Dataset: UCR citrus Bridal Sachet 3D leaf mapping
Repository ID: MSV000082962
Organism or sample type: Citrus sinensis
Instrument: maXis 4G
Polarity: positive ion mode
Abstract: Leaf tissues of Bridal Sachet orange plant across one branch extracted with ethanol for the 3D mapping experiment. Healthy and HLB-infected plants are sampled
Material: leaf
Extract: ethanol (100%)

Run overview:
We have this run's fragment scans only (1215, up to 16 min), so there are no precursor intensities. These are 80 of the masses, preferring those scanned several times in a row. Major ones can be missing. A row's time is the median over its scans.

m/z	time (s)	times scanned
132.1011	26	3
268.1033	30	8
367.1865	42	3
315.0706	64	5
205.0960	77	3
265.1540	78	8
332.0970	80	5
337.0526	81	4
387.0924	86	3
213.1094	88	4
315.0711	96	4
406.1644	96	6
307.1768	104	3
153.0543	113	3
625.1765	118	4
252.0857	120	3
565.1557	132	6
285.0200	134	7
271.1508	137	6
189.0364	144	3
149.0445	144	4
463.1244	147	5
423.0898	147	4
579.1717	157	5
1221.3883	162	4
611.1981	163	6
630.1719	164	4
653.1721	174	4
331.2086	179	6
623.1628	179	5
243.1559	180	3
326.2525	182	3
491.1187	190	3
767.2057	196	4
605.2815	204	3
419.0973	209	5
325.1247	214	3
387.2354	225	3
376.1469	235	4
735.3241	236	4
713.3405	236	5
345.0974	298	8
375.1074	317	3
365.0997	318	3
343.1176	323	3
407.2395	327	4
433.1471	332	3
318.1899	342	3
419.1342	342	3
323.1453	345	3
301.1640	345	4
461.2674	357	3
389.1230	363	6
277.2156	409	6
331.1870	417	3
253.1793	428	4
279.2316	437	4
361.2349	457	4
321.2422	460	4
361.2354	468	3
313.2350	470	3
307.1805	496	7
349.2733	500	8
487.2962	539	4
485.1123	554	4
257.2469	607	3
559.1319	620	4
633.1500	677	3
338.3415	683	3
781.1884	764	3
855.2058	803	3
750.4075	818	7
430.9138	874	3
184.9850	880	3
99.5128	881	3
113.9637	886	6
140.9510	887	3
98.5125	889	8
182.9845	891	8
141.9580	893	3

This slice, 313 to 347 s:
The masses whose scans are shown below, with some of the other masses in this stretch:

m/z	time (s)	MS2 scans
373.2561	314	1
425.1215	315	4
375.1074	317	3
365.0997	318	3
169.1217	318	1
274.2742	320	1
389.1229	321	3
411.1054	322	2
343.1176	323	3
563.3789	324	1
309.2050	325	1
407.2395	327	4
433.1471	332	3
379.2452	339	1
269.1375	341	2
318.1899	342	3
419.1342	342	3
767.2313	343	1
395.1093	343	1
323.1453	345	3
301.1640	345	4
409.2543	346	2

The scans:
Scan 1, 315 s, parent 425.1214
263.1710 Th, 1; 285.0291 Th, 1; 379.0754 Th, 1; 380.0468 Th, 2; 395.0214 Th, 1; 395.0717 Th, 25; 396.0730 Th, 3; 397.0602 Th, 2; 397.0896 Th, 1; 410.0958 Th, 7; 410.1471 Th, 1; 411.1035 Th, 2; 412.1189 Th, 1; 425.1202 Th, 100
Likely formula C21H22O8 ([M+Na]+, ion C21H22NaO8+). A better scan would help confirm this. Estimated probability 0.80.
Fragment ions:
425.1202 = precursor
411.1035 = C20H20NaO8+ (loss of CH2)
397.0896 = C19H18NaO8+ (loss of C2H4)
395.0717 = C19H16NaO8+ (loss of C2H6)
379.0754 = C19H16NaO7+ (loss of C2H6O)

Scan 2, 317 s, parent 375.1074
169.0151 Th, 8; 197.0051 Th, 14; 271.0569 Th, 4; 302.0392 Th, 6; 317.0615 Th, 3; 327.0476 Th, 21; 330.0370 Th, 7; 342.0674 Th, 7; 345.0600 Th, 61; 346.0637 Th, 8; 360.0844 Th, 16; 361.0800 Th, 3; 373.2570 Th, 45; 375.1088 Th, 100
Likely formula C19H18O8 ([M+H]+, ion C19H19O8+). Estimated probability 0.98.
Structure candidates for C19H18O8 [M+H]+, most likely first:
COc1ccc(O)cc1-c1cc(=O)c2c(O)c(OC)c(OC)c(OC)c2o1 (0.11)
Gardenin D, COc1ccc(-c2cc(=O)c3c(O)c(OC)c(OC)c(OC)c3o2)cc1O (0.09)
8-Methoxycirsilineol, COc1cc(-c2cc(=O)c3c(O)c(OC)c(OC)c(OC)c3o2)ccc1O (0.06)
not listed (0.74)
Fragment ions:
375.1088 = precursor
345.0600 = C17H13O8+ (loss of C2H6)
327.0476 = C17H11O7+
317.0615 = C16H13O7+ (loss of C3H6O)
271.0569 = C15H11O5+

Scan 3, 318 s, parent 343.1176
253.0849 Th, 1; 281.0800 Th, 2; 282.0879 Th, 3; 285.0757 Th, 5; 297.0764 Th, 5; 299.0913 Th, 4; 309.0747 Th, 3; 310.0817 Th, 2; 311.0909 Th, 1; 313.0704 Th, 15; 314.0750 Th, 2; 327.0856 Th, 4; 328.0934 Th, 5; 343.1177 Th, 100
[M+H]+, C19H18O6, COc1ccc(-c2cc(=O)c3c(OC)c(OC)c(OC)cc3o2)cc1, Scutellarein tetramethyl ether [level 2].
Fragment ions:
343.1177 = precursor
327.0856 = C18H15O6+ (loss of CH4)
313.0704 = C17H13O6+ (loss of C2H6)
311.0909 = C18H15O5+ (loss of CH4O)
309.0747 = C18H13O5+
299.0913 = C17H15O5+ (loss of C2H4O)
297.0764 = C17H13O5+ (loss of C2H6O)
285.0757 = C16H13O5+ (loss of C3H6O)
281.0800 = C17H13O4+ (loss of C2H6O2)
253.0849 = C16H13O3+ (loss of C3H6O3)

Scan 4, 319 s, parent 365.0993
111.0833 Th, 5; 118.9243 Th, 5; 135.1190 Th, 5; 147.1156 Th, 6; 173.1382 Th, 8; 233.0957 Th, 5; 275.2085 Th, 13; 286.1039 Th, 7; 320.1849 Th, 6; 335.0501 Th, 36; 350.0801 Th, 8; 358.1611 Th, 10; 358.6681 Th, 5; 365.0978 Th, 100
Comes out with scan 3, and the two masses fit one molecule, C19H18O6, as [M+H]+ there and [M+Na]+ here. The ion is then C19H18NaO6+.

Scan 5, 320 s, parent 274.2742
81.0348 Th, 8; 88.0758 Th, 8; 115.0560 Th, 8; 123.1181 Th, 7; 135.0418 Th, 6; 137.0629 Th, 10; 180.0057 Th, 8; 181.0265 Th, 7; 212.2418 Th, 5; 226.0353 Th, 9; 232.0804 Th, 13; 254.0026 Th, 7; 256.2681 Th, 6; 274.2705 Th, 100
Best ion formula, uncertain: C16H36NO2+. A better scan would help confirm this.

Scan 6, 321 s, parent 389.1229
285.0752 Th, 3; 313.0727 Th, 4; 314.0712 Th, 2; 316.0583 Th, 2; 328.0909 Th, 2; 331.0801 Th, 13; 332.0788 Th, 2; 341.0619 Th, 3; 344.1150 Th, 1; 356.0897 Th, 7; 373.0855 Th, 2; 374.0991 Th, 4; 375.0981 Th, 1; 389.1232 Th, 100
Artemetin, COc1ccc(-c2oc3cc(OC)c(OC)c(O)c3c(=O)c2OC)cc1OC or a close isomer (C20H20O8, [M+H]+). Estimated probability 0.95.
Structure candidates for C20H20O8 [M+H]+, most likely first:
Artemetin, COc1ccc(-c2oc3cc(OC)c(OC)c(O)c3c(=O)c2OC)cc1OC (0.21)
not listed (0.79)
Fragment ions:
389.1232 = precursor
341.0619 = C18H13O7+
331.0801 = C17H15O7+ (loss of C3H6O)
285.0752 = C16H13O5+

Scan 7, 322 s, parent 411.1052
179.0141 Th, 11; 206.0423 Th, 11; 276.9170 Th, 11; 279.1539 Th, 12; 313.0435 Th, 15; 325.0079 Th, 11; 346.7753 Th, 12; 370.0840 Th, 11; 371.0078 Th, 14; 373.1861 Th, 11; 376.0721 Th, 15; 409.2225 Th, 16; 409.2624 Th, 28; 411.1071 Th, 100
Elutes with scan 6, and the two masses fit one molecule, C20H20O8, as [M+H]+ there and [M+Na]+ here. So this ion is probably C20H20NaO8+.

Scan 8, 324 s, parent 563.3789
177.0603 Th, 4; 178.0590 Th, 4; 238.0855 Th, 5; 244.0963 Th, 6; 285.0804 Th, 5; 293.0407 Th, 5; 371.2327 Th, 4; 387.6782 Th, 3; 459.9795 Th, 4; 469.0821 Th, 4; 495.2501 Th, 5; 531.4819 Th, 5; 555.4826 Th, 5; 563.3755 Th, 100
Best ion formula, uncertain: C27H56NaO10+. Another ion of the same compound would help confirm this.

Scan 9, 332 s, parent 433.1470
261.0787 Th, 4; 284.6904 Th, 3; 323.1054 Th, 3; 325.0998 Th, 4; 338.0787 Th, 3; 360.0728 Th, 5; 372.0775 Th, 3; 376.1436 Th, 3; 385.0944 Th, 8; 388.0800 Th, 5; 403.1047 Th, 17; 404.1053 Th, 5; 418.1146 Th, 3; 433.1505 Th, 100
Ion formula C22H25O9+; adduct and structure open. A better scan would help confirm this.

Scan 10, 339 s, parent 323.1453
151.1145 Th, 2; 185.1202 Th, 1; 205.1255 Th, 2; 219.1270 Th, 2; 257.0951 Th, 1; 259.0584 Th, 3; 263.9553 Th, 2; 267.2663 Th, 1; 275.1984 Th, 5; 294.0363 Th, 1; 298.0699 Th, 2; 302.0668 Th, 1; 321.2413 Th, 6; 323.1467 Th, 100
Ion formula C15H24NaO6+; adduct and structure open. Another ion of the same compound would help confirm this.

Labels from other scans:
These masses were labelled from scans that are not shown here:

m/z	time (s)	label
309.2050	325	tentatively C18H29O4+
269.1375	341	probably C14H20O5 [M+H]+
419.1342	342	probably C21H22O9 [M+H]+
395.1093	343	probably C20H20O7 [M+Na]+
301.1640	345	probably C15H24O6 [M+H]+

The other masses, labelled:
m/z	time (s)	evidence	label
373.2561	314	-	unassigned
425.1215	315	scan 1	probably C21H22O8 [M+Na]+
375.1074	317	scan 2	probably C19H18O8 [M+H]+
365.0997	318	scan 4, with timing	probably [M+Na]+ of the molecule that gives 343.1176 (putatively Scutellarein tetramethyl ether)
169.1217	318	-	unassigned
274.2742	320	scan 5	tentatively C16H36NO2+
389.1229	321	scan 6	Artemetin or an isomer, C20H20O8 [M+H]+
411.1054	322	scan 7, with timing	probably [M+Na]+ of the molecule that gives 389.1229 (Artemetin or an isomer)
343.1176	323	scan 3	putatively Scutellarein tetramethyl ether, C19H18O6 [M+H]+
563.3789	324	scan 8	tentatively C27H56NaO10+
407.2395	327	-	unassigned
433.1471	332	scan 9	probably C22H25O9+
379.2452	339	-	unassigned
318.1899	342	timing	probably [M+NH4]+ of the molecule that gives 301.1640 (C15H24O6)
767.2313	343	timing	probably [2M+Na]+ of the molecule that gives 395.1093 (C20H20O7)
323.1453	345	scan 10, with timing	probably [M+Na]+ of the molecule that gives 301.1640 (C15H24O6)
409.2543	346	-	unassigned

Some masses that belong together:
- At 321 s, 2 masses probably come from one molecule, Artemetin or an isomer (C20H20O8): 389.1229 [M+H]+ and 411.1054 [M+Na]+.
- At 323 s, 2 masses probably come from one molecule, putatively Scutellarein tetramethyl ether (C19H18O6): 343.1176 [M+H]+ and 365.0997 [M+Na]+.
- At 343 s, 2 masses probably come from one molecule, C20H20O7: 395.1093 [M+Na]+ and 767.2313 [2M+Na]+.
- At 345 s, 3 masses probably come from one molecule, C15H24O6: 301.1640 [M+H]+, 323.1453 [M+Na]+ and 318.1899 [M+NH4]+.